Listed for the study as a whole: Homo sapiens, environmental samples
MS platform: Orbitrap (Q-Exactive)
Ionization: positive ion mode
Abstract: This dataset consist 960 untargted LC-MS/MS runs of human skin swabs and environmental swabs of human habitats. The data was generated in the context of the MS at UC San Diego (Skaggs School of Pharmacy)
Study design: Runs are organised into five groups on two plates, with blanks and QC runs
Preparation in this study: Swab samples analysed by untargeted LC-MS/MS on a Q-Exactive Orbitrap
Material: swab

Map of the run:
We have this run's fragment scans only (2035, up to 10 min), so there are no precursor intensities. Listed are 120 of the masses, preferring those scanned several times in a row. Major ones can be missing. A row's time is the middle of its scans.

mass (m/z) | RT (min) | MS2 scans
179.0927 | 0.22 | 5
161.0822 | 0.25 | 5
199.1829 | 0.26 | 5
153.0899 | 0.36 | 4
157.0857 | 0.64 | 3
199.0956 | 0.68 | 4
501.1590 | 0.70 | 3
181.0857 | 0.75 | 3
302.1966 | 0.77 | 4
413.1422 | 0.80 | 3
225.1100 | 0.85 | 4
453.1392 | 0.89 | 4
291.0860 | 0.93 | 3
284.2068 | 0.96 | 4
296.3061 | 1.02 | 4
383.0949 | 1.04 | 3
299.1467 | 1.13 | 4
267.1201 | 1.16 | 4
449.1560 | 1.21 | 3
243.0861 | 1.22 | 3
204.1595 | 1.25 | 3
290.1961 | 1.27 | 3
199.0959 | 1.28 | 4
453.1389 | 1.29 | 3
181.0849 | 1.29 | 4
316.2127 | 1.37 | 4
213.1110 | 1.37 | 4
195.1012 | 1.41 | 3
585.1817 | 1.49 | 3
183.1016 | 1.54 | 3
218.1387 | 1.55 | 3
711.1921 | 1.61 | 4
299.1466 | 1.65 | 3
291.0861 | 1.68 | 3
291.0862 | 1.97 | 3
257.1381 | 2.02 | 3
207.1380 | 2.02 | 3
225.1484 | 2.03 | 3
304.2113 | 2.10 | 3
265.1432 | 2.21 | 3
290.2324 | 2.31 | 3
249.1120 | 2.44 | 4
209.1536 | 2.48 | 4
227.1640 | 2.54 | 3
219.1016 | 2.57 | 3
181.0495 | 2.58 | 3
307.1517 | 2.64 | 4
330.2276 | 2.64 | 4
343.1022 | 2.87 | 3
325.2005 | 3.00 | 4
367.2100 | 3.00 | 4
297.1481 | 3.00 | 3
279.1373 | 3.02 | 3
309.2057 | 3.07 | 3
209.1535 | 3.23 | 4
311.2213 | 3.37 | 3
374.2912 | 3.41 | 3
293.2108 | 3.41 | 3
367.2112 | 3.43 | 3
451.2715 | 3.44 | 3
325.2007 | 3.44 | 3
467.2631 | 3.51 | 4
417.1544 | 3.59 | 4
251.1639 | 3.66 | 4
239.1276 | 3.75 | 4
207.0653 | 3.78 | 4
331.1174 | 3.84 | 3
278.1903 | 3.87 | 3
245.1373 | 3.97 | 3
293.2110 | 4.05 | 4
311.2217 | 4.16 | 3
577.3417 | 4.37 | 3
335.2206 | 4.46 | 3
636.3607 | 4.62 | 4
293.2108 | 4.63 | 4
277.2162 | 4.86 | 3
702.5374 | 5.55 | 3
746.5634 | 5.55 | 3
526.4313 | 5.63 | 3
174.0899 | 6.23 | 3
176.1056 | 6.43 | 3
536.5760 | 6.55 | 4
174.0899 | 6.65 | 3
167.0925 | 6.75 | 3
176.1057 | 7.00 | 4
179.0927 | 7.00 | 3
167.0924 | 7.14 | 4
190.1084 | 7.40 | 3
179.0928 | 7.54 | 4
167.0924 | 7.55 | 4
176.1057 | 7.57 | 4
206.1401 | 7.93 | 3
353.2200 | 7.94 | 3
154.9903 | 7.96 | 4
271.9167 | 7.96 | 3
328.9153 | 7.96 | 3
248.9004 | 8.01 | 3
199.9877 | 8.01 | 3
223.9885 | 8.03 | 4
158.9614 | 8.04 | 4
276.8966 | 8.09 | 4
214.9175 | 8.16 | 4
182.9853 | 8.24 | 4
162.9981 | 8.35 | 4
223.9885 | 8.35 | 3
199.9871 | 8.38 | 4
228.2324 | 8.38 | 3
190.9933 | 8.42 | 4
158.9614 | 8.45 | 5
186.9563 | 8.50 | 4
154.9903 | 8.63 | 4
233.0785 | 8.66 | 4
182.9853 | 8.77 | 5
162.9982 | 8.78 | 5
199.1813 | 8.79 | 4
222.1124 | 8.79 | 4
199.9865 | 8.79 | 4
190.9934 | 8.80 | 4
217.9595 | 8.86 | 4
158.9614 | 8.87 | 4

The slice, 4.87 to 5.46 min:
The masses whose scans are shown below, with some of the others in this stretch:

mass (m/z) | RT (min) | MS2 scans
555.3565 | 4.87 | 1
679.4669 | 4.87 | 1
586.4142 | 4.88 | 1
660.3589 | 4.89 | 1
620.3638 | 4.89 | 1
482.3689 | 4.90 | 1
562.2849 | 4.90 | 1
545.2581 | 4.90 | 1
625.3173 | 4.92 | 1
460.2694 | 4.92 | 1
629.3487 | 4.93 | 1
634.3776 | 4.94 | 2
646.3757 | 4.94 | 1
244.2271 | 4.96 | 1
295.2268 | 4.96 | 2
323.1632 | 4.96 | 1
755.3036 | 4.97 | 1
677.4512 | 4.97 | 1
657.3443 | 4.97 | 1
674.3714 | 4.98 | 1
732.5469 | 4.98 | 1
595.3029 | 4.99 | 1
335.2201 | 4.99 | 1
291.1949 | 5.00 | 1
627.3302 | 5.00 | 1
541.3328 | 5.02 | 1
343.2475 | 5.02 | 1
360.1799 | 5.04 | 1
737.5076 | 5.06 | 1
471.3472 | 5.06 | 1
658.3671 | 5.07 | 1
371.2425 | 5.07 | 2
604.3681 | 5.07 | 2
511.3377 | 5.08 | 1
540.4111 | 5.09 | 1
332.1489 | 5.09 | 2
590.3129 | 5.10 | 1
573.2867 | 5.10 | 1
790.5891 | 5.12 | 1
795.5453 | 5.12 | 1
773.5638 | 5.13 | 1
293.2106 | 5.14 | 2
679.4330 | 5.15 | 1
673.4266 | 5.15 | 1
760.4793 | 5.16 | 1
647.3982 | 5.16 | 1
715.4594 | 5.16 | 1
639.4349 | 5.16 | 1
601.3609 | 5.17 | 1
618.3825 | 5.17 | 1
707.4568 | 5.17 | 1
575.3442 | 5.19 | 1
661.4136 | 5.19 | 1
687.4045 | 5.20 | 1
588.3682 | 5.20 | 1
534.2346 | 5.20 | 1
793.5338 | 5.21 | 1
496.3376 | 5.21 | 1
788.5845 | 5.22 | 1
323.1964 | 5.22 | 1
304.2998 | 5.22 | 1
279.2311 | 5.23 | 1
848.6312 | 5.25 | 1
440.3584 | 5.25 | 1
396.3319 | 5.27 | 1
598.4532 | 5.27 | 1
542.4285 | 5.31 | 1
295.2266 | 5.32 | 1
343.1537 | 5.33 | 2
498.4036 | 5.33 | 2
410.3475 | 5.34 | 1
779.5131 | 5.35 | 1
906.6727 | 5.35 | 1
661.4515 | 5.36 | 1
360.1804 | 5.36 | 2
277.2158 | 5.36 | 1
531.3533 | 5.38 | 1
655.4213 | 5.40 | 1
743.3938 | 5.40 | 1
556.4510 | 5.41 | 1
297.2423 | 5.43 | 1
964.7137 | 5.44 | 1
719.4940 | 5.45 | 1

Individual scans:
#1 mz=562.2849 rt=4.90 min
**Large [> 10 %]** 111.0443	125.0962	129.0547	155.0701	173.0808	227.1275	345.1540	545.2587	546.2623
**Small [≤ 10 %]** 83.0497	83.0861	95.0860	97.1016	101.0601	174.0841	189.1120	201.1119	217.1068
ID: Likely formula C26H40O12 ([M+NH4]+, ion C26H44NO12+).
Annotated peaks: 83.0497 C5H7O+; 83.0861 C6H11+; 95.0860 C7H11+; 97.1016 C7H13+; 101.0601 C5H9O2+; 111.0443 C6H7O2+; 129.0547 C6H9O3+; 155.0701 C8H11O3+; 173.0808 C8H13O4+; 189.1120 C9H17O4+; 201.1119 C10H17O4+; 217.1068 C10H17O5+; 227.1275 C12H19O4+; 345.1540 C16H25O8+; 545.2587 C26H41O12+ (NH3 lost)

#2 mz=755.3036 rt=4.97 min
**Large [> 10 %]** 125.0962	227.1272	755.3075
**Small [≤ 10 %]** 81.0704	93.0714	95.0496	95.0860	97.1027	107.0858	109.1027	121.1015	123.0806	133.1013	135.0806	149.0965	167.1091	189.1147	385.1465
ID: By mass alone: 133.1013 C10H13+, 107.0858 C8H11+, 95.0860 C7H11+, 95.0496 C6H7O+, 81.0704 C6H9+. Formula: undetermined. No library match.

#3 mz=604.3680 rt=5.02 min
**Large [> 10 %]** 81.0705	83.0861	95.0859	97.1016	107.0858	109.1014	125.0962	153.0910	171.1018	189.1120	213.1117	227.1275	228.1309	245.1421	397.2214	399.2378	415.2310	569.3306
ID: Likely formula C30H50O11 ([M+NH4]+, ion C30H54NO11+). Likely class: Glycerolipids.
Annotated peaks: 81.0705 C6H9+; 83.0861 C6H11+; 95.0859 C7H11+; 97.1016 C7H13+; 107.0858 C8H11+; 109.1014 C8H13+; 153.0910 C9H13O2+; 171.1018 C9H15O3+; 189.1120 C9H17O4+; 213.1117 C11H17O4+; 227.1275 C12H19O4+; 397.2214 C21H33O7+; 399.2378 C21H35O7+; 569.3306 C30H49O10+ (H2O + NH3 lost)

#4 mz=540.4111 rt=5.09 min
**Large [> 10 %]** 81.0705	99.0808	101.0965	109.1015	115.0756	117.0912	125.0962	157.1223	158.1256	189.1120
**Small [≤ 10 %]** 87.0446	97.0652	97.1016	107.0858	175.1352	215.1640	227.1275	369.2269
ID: Likely formula C27H54O9 ([M+NH4]+, ion C27H58NO9+).
Structure candidates for C27H54O9 [M+NH4]+, most likely first: C=CCOCC(C)OCC(C)OCC(C)OCC(C)OCC(C)OCC(C)OCC(C)OCC(C)O (in silico): 0.20; none of these: 0.80
Annotated peaks: 81.0705 C6H9+; 87.0446 C4H7O2+; 97.0652 C6H9O+; 97.1016 C7H13+; 99.0808 C6H11O+; 101.0965 C6H13O+; 107.0858 C8H11+; 109.1015 C8H13+; 115.0756 C6H11O2+; 117.0912 C6H13O2+; 157.1223 C9H17O2+; 189.1120 C9H17O4+; 215.1640 C12H23O3+; 227.1275 C12H19O4+

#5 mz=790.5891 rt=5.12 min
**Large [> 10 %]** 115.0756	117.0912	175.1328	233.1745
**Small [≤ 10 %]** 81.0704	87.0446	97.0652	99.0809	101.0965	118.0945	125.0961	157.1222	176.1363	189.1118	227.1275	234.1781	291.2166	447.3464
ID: [M+NH4]+ of C39H80O14, probably CC(O)COC(C)COC(C)COC(C)COC(C)COC(C)COC(C)COC(C)COC(C)COC(C)COC(C)COC(C)COC(C)CO.
Structure candidates for C39H80O14 [M+NH4]+, most likely first: CC(O)COC(C)COC(C)COC(C)COC(C)COC(C)COC(C)COC(C)COC(C)COC(C)COC(C)COC(C)COC(C)CO: 0.76; none of these: 0.24
Annotated peaks: 99.0809 C6H11O+; 101.0965 C6H13O+; 115.0756 C6H11O2+; 117.0912 C6H13O2+; 175.1328 C9H19O3+; 233.1745 C12H25O4+

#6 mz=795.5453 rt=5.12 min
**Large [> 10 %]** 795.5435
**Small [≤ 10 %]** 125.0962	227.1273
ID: Elutes with scan 5, and the two masses fit one molecule, C39H80O14, as [M+NH4]+ there and [M+Na]+ here. Going by this scan only: Likely formula C20H38N2O5 ([2M+Na]+, ion C40H76N4NaO10+). Another ion of the same compound would help confirm this.

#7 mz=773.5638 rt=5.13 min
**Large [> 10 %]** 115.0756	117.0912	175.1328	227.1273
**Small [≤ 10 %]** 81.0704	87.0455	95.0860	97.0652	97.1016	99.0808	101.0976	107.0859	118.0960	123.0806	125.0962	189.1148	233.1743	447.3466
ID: Appears at about the same time as scan 5, and the two masses fit one molecule, C39H80O14, as [M+NH4]+ there and [M+H]+ here. [M+H]+ of C39H80O14; best candidate, uncertain: CC(O)COC(C)COC(C)COC(C)COC(C)COC(C)COC(C)COC(C)COC(C)COC(C)COC(C)COC(C)COC(C)CO.
Structure candidates for C39H80O14 [M+H]+, most likely first: CC(O)COC(C)COC(C)COC(C)COC(C)COC(C)COC(C)COC(C)COC(C)COC(C)COC(C)COC(C)COC(C)CO: 0.61; none of these: 0.39
Annotated peaks: 81.0704 C6H9+; 95.0860 C7H11+; 97.0652 C6H9O+; 99.0808 C6H11O+; 107.0859 C8H11+; 115.0756 C6H11O2+; 117.0912 C6H13O2+; 175.1328 C9H19O3+; 227.1273 C12H19O4+; 233.1743 C12H25O4+

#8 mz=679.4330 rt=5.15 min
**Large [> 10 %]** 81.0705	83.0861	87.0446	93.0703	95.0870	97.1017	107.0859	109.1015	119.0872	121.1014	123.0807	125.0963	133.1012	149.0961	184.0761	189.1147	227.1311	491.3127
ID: By mass alone: 133.1012 C10H13+, 109.1015 C8H13+, 107.0859 C8H11+, 97.1017 C7H13+, 93.0703 C7H9+, 87.0446 C4H7O2+, 83.0861 C6H11+, 81.0705 C6H9+. Formula: undetermined. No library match.

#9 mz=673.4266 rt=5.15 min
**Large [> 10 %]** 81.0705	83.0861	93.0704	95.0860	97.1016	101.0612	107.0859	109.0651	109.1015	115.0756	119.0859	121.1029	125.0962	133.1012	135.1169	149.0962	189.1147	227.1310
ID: By mass alone: 135.1169 C10H15+, 133.1012 C10H13+, 119.0859 C9H11+, 115.0756 C6H11O2+, 109.1015 C8H13+, 109.0651 C7H9O+, 107.0859 C8H11+, 97.1016 C7H13+, 95.0860 C7H11+, 93.0704 C7H9+, 83.0861 C6H11+, 81.0705 C6H9+. Candidate ion formulas, none certain: C34H61N2O11+, score 0.11. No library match.

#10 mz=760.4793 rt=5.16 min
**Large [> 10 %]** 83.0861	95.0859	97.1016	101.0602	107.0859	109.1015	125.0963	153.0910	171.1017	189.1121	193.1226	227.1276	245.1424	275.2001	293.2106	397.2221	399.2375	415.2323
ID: By mass alone: 171.1017 C9H15O3+, 109.1015 C8H13+, 107.0859 C8H11+, 101.0602 C5H9O2+, 97.1016 C7H13+, 95.0859 C7H11+, 83.0861 C6H11+. Formula: undetermined. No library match.

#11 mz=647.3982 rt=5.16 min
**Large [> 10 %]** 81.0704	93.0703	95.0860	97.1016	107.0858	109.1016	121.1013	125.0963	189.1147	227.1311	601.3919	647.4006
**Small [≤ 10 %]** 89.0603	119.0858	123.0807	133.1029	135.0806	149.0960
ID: Losses from the precursor: CH2O2 to 601.3919. By mass alone: 119.0858 C9H11+, 109.1016 C8H13+, 107.0858 C8H11+, 97.1016 C7H13+, 95.0860 C7H11+, 93.0703 C7H9+, 89.0603 C4H9O2+, 81.0704 C6H9+. Formula: undetermined. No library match.

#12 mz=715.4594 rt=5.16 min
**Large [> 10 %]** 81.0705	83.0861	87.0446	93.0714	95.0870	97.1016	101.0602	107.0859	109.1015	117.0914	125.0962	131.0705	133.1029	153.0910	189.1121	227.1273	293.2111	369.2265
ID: By mass alone: 131.0705 C6H11O3+, 117.0914 C6H13O2+, 109.1015 C8H13+, 107.0859 C8H11+, 101.0602 C5H9O2+, 97.1016 C7H13+, 87.0446 C4H7O2+, 83.0861 C6H11+, 81.0705 C6H9+. Formula: undetermined. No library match.

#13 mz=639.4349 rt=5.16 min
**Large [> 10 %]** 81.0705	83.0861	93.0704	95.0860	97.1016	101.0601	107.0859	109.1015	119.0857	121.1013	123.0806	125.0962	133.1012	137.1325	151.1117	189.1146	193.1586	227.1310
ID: By mass alone: 151.1117 C10H15O+, 137.1325 C10H17+, 133.1012 C10H13+, 119.0857 C9H11+, 109.1015 C8H13+, 107.0859 C8H11+, 101.0601 C5H9O2+, 97.1016 C7H13+, 95.0860 C7H11+, 93.0704 C7H9+, 83.0861 C6H11+, 81.0705 C6H9+. Candidate ion formulas, none certain: C31H64N2O9P+, score 0.15; C38H59N2O6+, score 0.13. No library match.

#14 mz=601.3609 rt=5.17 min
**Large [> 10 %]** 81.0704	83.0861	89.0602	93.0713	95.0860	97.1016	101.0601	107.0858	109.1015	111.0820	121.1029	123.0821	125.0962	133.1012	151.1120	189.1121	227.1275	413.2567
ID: By mass alone: 151.1120 C10H15O+, 133.1012 C10H13+, 109.1015 C8H13+, 107.0858 C8H11+, 101.0601 C5H9O2+, 97.1016 C7H13+, 95.0860 C7H11+, 89.0602 C4H9O2+, 83.0861 C6H11+, 81.0704 C6H9+. Formula: undetermined. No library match.

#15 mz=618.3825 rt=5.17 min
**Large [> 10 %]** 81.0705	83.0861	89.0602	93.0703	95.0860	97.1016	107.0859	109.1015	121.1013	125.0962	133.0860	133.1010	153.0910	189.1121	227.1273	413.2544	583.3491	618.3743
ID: Best ion formula, uncertain: C31H56NO11+.
Annotated peaks: 81.0705 C6H9+; 83.0861 C6H11+; 89.0602 C4H9O2+; 93.0703 C7H9+; 95.0860 C7H11+; 97.1016 C7H13+; 107.0859 C8H11+; 109.1015 C8H13+; 133.0860 C6H13O3+; 133.1010 C10H13+; 153.0910 C9H13O2+; 189.1121 C9H17O4+; 227.1273 C12H19O4+; 413.2544 C22H37O7+; 583.3491 C31H51O10+ (H2O + NH3 lost)

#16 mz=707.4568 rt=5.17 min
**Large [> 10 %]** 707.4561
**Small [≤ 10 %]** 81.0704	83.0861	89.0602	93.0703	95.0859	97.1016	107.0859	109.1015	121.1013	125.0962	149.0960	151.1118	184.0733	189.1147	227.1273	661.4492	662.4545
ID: By mass alone: 151.1118 C10H15O+, 109.1015 C8H13+, 107.0859 C8H11+, 97.1016 C7H13+, 95.0859 C7H11+, 93.0703 C7H9+, 89.0602 C4H9O2+, 83.0861 C6H11+, 81.0704 C6H9+. Formula: undetermined. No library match.

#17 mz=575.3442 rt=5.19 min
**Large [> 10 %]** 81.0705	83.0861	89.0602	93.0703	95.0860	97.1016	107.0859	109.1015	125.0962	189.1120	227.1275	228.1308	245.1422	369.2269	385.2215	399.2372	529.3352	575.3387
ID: By mass alone: 109.1015 C8H13+, 107.0859 C8H11+, 97.1016 C7H13+, 95.0860 C7H11+, 93.0703 C7H9+, 89.0602 C4H9O2+, 83.0861 C6H11+. Formula: undetermined. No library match.

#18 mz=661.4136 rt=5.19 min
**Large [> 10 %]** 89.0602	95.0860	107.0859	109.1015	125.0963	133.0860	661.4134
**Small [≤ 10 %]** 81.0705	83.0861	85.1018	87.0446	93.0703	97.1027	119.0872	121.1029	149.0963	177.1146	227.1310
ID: By mass alone: 133.0860 C6H13O3+, 109.1015 C8H13+, 107.0859 C8H11+, 95.0860 C7H11+, 93.0703 C7H9+, 89.0602 C4H9O2+, 87.0446 C4H7O2+, 83.0861 C6H11+, 81.0705 C6H9+. Formula: undetermined. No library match.

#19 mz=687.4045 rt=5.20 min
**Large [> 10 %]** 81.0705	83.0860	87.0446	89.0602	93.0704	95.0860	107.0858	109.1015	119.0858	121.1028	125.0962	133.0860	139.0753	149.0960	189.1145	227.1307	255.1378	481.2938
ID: By mass alone: 133.0860 C6H13O3+, 119.0858 C9H11+, 109.1015 C8H13+, 107.0858 C8H11+, 95.0860 C7H11+, 93.0704 C7H9+, 89.0602 C4H9O2+, 87.0446 C4H7O2+, 83.0860 C6H11+, 81.0705 C6H9+. Formula: undetermined. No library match.

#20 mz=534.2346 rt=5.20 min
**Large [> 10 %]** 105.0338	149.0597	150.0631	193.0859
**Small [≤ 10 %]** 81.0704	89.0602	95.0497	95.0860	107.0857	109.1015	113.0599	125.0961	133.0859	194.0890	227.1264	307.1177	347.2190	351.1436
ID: Best ion formula, uncertain: C27H36NO10+.
Structure candidates for C27H32O10 [M+NH4]+, most likely first: O=C(CCCC(=O)OCCOCCOC(=O)c1ccccc1)OCCOCCOC(=O)c1ccccc1 (in silico): 0.14; none of these: 0.86
Annotated peaks: 105.0338 C7H5O+; 113.0599 C6H9O2+; 149.0597 C9H9O2+; 193.0859 C11H13O3+

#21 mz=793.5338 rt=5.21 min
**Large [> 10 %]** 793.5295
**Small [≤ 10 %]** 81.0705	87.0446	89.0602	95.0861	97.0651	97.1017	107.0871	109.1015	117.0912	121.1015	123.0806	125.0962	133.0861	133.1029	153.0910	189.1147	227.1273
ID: By mass alone: 133.0861 C6H13O3+, 117.0912 C6H13O2+, 109.1015 C8H13+, 97.1017 C7H13+, 97.0651 C6H9O+, 95.0861 C7H11+, 89.0602 C4H9O2+, 87.0446 C4H7O2+. Formula: undetermined. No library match.

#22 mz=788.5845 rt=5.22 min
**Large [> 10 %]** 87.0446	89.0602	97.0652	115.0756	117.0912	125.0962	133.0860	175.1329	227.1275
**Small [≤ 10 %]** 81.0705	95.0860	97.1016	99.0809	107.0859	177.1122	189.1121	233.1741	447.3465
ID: By mass alone: 133.0860 C6H13O3+, 117.0912 C6H13O2+, 115.0756 C6H11O2+, 107.0859 C8H11+, 99.0809 C6H11O+, 97.1016 C7H13+, 97.0652 C6H9O+, 95.0860 C7H11+, 89.0602 C4H9O2+, 87.0446 C4H7O2+. Formula: undetermined. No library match.

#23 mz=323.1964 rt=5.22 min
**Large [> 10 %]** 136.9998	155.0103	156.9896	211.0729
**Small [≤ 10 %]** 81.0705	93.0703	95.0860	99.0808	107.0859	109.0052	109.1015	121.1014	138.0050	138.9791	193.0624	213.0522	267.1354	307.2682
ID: The ion is C17H27N2O4+. This scan alone may not settle the call. Some main peaks are unassigned, so the spectrum may be mixed.

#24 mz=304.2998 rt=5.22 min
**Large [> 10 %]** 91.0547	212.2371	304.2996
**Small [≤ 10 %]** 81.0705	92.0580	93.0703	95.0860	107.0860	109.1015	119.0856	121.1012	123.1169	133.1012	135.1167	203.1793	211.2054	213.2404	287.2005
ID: [M]+ of C21H38N; probably Benzododecinium, CCCCCCCCCCCC[N+](C)(C)Cc1ccccc1 or a near isomer. Likely class: Benzene and substituted derivatives.
Annotated peaks: 81.0705 C6H9+; 91.0547 C7H7+; 93.0703 C7H9+; 95.0860 C7H11+; 107.0860 C8H11+; 109.1015 C8H13+; 119.0856 C9H11+; 123.1169 C9H15+; 133.1012 C10H13+; 135.1167 C10H15+; 203.1793 C15H23+; 212.2371 C14H30N+ (C7H8 lost); 304.2996 C21H38N+ precursor

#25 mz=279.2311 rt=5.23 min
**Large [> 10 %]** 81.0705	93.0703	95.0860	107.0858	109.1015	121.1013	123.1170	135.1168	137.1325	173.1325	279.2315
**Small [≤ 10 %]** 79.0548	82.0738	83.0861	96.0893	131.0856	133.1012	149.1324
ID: Probably FA 18:3, C18H30O2, as [M+H]+.
Annotated peaks: 79.0548 C6H7+; 81.0705 C6H9+; 83.0861 C6H11+; 93.0703 C7H9+; 95.0860 C7H11+; 107.0858 C8H11+; 109.1015 C8H13+; 123.1170 C9H15+; 131.0856 C10H11+; 133.1012 C10H13+; 135.1168 C10H15+; 137.1325 C10H17+; 149.1324 C11H17+; 279.2315 C18H31O2+ precursor

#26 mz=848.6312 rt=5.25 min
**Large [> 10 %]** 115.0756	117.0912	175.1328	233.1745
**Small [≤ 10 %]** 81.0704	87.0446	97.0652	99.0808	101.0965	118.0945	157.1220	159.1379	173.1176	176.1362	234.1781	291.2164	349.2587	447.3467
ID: [M+NH4]+ of C42H86O15, probably CC(O)COC(C)COC(C)COC(C)COC(C)COC(C)COC(C)COC(C)COC(C)COC(C)COC(C)COC(C)COC(C)COC(C)CO.
Structure candidates for C42H86O15 [M+NH4]+, most likely first: CC(O)COC(C)COC(C)COC(C)COC(C)COC(C)COC(C)COC(C)COC(C)COC(C)COC(C)COC(C)COC(C)COC(C)CO: 0.78; none of these: 0.22
Annotated peaks: 87.0446 C4H7O2+; 99.0808 C6H11O+; 101.0965 C6H13O+; 115.0756 C6H11O2+; 117.0912 C6H13O2+; 175.1328 C9H19O3+; 233.1745 C12H25O4+; 447.3467 C28H47O4+

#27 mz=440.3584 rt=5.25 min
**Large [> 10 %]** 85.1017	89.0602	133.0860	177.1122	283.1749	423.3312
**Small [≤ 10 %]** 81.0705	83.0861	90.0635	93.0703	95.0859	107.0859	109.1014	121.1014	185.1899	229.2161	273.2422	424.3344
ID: [M+NH4]+ of C22H46O7; a weak lead is CCCCCCCCCCOCCOCCOCCOCCOCCOCCO or something close to it. Likely class: Organooxygen compounds.
Structure candidates for C22H46O7 [M+NH4]+, most likely first: CCCCCCCCCCOCCOCCOCCOCCOCCOCCO: 0.40; CC(C)CCCCCCCOCCOCCOCCOCCOCCOCCO: 0.06; none of these: 0.54
Annotated peaks: 81.0705 C6H9+; 83.0861 C6H11+; 85.1017 C6H13+; 89.0602 C4H9O2+; 95.0859 C7H11+; 107.0859 C8H11+; 109.1014 C8H13+; 133.0860 C6H13O3+; 177.1122 C8H17O4+; 229.2161 C14H29O2+; 283.1749 C12H27O7+; 423.3312 C22H47O7+ (NH3 lost)

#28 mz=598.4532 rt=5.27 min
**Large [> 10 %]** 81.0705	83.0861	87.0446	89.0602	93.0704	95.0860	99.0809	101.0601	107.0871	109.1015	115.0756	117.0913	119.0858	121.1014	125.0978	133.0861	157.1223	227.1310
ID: Best ion formula, uncertain: C30H64NO10+. Another ion of the same compound would help confirm this.
Annotated peaks: 81.0705 C6H9+; 83.0861 C6H11+; 87.0446 C4H7O2+; 89.0602 C4H9O2+; 93.0704 C7H9+; 95.0860 C7H11+; 99.0809 C6H11O+; 101.0601 C5H9O2+; 109.1015 C8H13+; 115.0756 C6H11O2+; 117.0913 C6H13O2+; 119.0858 C9H11+; 133.0861 C6H13O3+; 157.1223 C9H17O2+; 227.1310 C15H17NO+•

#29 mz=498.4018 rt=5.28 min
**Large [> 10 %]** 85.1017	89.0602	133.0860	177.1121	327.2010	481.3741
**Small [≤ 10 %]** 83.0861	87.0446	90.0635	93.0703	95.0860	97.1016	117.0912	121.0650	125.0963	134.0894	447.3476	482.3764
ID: [M+NH4]+ of C25H52O8; a weak lead is CCCCCCCCCCCOCCOCCOCCOCCOCCOCCOCCO or something close to it.
Structure candidates for C25H52O8 [M+NH4]+, most likely first: CCCCCCCCCCCOCCOCCOCCOCCOCCOCCOCCO: 0.37; none of these: 0.63
Annotated peaks: 83.0861 C6H11+; 85.1017 C6H13+; 87.0446 C4H7O2+; 89.0602 C4H9O2+; 93.0703 C7H9+; 95.0860 C7H11+; 97.1016 C7H13+; 117.0912 C6H13O2+; 121.0650 C8H9O+; 133.0860 C6H13O3+; 177.1121 C8H17O4+; 327.2010 C14H31O8+; 481.3741 C25H53O8+ (NH3 lost)

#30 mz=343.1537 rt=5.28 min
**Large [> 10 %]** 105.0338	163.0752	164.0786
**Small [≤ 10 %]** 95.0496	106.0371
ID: [M+H]+ of C20H22O5; best candidate, uncertain: Di(propylene glycol) dibenzoate, CC(COCC(C)OC(=O)c1ccccc1)OC(=O)c1ccccc1. Likely class: Benzene and substituted derivatives.
Structure candidates for C20H22O5 [M+H]+, most likely first: Di(propylene glycol) dibenzoate, CC(COCC(C)OC(=O)c1ccccc1)OC(=O)c1ccccc1: 0.61; 2-(2-benzoyloxypropoxy)propyl benzoate, CC(COC(=O)c1ccccc1)OCC(C)OC(=O)c1ccccc1: 0.11; 3-(3-benzoyloxypropoxy)propyl benzoate, O=C(OCCCOCCCOC(=O)c1ccccc1)c1ccccc1: 0.10; 2-(1-benzoyloxypropan-2-yloxy)propyl benzoate, CC(COC(=O)c1ccccc1)OC(C)COC(=O)c1ccccc1: 0.09; none of these: 0.09
Annotated peaks: 105.0338 C7H5O+; 163.0752 C10H11O2+

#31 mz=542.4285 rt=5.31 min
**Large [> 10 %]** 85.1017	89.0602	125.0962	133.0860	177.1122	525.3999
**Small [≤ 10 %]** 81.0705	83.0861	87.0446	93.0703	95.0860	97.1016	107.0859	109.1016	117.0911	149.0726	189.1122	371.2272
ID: [M+NH4]+ of C27H56O9; a weak lead is CCCCCCCCCCCOCCOCCOCCOCCOCCOCCOCCOCCO or something close to it.
Annotated peaks: 81.0705 C6H9+; 83.0861 C6H11+; 85.1017 C6H13+; 87.0446 C4H7O2+; 89.0602 C4H9O2+; 93.0703 C7H9+; 95.0860 C7H11+; 97.1016 C7H13+; 107.0859 C8H11+; 109.1016 C8H13+; 117.0911 C6H13O2+; 133.0860 C6H13O3+; 177.1122 C8H17O4+; 189.1122 C9H17O4+; 371.2272 C16H35O9+; 525.3999 C27H57O9+ (NH3 lost)

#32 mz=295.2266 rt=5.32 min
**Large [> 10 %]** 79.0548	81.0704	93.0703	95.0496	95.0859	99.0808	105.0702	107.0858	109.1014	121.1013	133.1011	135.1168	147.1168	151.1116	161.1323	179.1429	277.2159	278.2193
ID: A weak lead: FA 18:3;O, C18H30O3, [M+H]+.
Annotated peaks: 79.0548 C6H7+; 81.0704 C6H9+; 93.0703 C7H9+; 95.0496 C6H7O+; 95.0859 C7H11+; 99.0808 C6H11O+; 105.0702 C8H9+; 107.0858 C8H11+; 109.1014 C8H13+; 133.1011 C10H13+; 135.1168 C10H15+; 147.1168 C11H15+; 151.1116 C10H15O+; 161.1323 C12H17+; 179.1429 C12H19O+; 277.2159 C18H29O2+ (H2O lost)

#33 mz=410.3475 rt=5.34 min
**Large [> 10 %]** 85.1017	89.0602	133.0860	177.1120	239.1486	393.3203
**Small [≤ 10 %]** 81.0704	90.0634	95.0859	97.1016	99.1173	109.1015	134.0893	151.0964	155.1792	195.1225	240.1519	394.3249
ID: [M+NH4]+ of C21H44O6; a weak lead is 2-[2-[2-[2-(2-undecoxyethoxy)ethoxy]ethoxy]ethoxy]ethanol, CCCCCCCCCCCOCCOCCOCCOCCOCCO or something close to it.
Annotated peaks: 81.0704 C6H9+; 85.1017 C6H13+; 95.0859 C7H11+; 97.1016 C7H13+; 99.1173 C7H15+; 109.1015 C8H13+; 151.0964 C6H15O4+; 155.1792 C11H23+; 195.1225 C8H19O5+; 239.1486 C10H23O6+; 393.3203 C21H45O6+ (NH3 lost)

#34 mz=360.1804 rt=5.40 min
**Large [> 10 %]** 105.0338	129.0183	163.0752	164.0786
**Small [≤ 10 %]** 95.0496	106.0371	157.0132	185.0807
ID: Comes out with scan 30, and the two masses fit one molecule, C20H22O5, as [M+H]+ there and [M+NH4]+ here. That would make the ion C20H26NO5+.
Annotated peaks: 105.0338 C7H5O+; 129.0183 C5H5O4+; 163.0752 C10H11O2+; 185.0807 C9H13O4+

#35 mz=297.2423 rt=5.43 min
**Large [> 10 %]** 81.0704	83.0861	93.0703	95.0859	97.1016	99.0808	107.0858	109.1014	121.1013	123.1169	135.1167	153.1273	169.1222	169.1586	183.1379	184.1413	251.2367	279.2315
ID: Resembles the [M+H-H2O]+ spectrum of FA 18:2 (m/z 263.2369); the precursor differs by +H2O2. Ion formula C18H33O3+. The formula is firmer than the structure.
Annotated peaks: 81.0704 C6H9+; 83.0861 C6H11+; 93.0703 C7H9+; 95.0859 C7H11+; 97.1016 C7H13+; 99.0808 C6H11O+; 107.0858 C8H11+; 109.1014 C8H13+; 123.1169 C9H15+; 135.1167 C10H15+; 169.1222 C10H17O2+; 183.1379 C11H19O2+; 279.2315 C18H31O2+ (H2O lost)

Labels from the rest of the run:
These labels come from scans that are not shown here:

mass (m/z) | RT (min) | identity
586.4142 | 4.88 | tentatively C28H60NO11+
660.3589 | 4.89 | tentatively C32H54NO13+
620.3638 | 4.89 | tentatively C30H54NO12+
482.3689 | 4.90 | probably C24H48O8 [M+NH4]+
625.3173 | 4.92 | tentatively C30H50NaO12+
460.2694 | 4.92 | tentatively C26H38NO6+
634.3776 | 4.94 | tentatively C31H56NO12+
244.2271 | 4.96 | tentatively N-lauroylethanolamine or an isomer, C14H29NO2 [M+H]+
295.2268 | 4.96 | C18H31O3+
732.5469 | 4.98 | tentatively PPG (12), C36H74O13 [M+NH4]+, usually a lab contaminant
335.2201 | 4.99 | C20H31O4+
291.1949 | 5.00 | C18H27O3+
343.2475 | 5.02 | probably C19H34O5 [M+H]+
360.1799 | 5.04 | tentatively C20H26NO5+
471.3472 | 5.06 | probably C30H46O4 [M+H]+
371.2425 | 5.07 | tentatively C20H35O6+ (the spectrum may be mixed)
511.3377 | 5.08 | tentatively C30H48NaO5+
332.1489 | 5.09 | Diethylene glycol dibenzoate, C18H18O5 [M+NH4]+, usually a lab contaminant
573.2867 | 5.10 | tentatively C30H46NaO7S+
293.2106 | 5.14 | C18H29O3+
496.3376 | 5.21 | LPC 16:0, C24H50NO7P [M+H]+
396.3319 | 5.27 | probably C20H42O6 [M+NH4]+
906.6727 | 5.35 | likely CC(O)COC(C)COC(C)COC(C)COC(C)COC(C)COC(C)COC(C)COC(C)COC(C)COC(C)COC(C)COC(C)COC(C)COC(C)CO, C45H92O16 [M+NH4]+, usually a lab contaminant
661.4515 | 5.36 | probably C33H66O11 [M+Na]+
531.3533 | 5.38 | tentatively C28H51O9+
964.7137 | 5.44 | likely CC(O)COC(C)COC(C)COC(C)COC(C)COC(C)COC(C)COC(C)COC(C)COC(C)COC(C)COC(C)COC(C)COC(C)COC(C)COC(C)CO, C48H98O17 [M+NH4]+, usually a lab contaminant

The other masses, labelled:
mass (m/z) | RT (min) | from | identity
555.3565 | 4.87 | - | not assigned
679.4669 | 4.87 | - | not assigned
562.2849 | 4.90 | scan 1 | probably C26H40O12 [M+NH4]+
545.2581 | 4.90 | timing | probably [M+H]+ of the molecule that gives 562.2849 (C26H40O12)
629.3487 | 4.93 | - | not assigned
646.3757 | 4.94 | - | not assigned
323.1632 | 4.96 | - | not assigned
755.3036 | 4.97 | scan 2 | not assigned
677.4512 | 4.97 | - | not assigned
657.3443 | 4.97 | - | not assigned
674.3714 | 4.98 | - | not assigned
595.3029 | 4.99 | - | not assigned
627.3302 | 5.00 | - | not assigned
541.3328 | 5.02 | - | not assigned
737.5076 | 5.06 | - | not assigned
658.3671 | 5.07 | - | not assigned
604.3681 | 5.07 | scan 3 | probably C30H50O11 [M+NH4]+
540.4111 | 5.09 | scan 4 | probably C27H54O9 [M+NH4]+
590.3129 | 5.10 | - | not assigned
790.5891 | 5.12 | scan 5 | likely CC(O)COC(C)COC(C)COC(C)COC(C)COC(C)COC(C)COC(C)COC(C)COC(C)COC(C)COC(C)COC(C)CO, C39H80O14 [M+NH4]+, usually a lab contaminant
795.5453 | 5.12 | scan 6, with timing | probably C20H38N2O5 [2M+Na]+, though it may just be [M+Na]+ of the molecule that gives 790.5891 (C39H80O14), usually a lab contaminant
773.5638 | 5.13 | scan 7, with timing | probably [M+H]+ of the molecule that gives 790.5891 (C39H80O14), usually a lab contaminant
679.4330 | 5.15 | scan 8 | not assigned
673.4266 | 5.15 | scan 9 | not assigned
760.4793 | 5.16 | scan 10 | not assigned
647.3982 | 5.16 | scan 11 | not assigned
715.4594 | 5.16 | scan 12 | not assigned
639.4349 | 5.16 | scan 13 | not assigned
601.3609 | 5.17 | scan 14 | not assigned
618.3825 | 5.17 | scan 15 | tentatively C31H56NO11+
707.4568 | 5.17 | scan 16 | not assigned
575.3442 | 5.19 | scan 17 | not assigned
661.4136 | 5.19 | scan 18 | not assigned
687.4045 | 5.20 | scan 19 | not assigned
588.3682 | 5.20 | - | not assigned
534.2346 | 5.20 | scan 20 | tentatively C27H36NO10+
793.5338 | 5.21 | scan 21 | not assigned
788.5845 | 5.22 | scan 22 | not assigned
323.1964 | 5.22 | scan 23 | probably C17H27N2O4+ (the spectrum may be mixed)
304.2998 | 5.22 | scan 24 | likely Benzododecinium or an isomer, C21H38N [M]+, usually a lab contaminant
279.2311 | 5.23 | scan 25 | likely FA 18:3, C18H30O2 [M+H]+
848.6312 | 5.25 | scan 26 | likely CC(O)COC(C)COC(C)COC(C)COC(C)COC(C)COC(C)COC(C)COC(C)COC(C)COC(C)COC(C)COC(C)COC(C)CO, C42H86O15 [M+NH4]+, usually a lab contaminant
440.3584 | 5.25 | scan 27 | tentatively CCCCCCCCCCOCCOCCOCCOCCOCCOCCO or an isomer, C22H46O7 [M+NH4]+, usually a lab contaminant
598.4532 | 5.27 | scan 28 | tentatively C30H64NO10+
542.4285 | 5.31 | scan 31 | tentatively CCCCCCCCCCCOCCOCCOCCOCCOCCOCCOCCOCCO or an isomer, C27H56O9 [M+NH4]+, usually a lab contaminant
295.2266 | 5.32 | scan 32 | tentatively FA 18:3;O, C18H30O3 [M+H]+
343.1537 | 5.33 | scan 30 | tentatively Di(propylene glycol) dibenzoate, C20H22O5 [M+H]+, usually a lab contaminant
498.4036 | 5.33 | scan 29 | tentatively CCCCCCCCCCCOCCOCCOCCOCCOCCOCCOCCO or an isomer, C25H52O8 [M+NH4]+, usually a lab contaminant
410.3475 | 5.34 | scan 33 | tentatively 2-[2-[2-[2-(2-undecoxyethoxy)ethoxy]ethoxy]ethoxy]ethanol or an isomer, C21H44O6 [M+NH4]+, usually a lab contaminant
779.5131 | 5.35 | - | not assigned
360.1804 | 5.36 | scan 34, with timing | probably [M+NH4]+ of the molecule that gives 343.1537 (tentatively Di(propylene glycol) dibenzoate), usually a lab contaminant
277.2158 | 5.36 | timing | probably [M+H-H2O]+ of the molecule that gives 295.2266 (tentatively FA 18:3;O)
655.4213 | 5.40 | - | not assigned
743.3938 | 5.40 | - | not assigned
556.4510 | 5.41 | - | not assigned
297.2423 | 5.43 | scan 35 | C18H33O3+
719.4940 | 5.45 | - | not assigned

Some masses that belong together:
- At 4.90 min, 2 masses probably come from one molecule, C26H40O12: 562.2849 [M+NH4]+ and 545.2581 [M+H]+.
- At 5.12 min, 2 masses probably come from one molecule, likely CC(O)COC(C)COC(C)COC(C)COC(C)COC(C)COC(C)COC(C)COC(C)COC(C)COC(C)COC(C)COC(C)CO (C39H80O14), usually a lab contaminant: 790.5891 [M+NH4]+ and 773.5638 [M+H]+.
- At 5.32 min, 2 masses probably come from one molecule, tentatively FA 18:3;O (C18H30O3): 295.2266 [M+H]+ and 277.2158 [M+H-H2O]+.
- At 5.33 min, 2 masses probably come from one molecule, tentatively Di(propylene glycol) dibenzoate (C20H22O5), usually a lab contaminant: 343.1537 [M+H]+ and 360.1804 [M+NH4]+.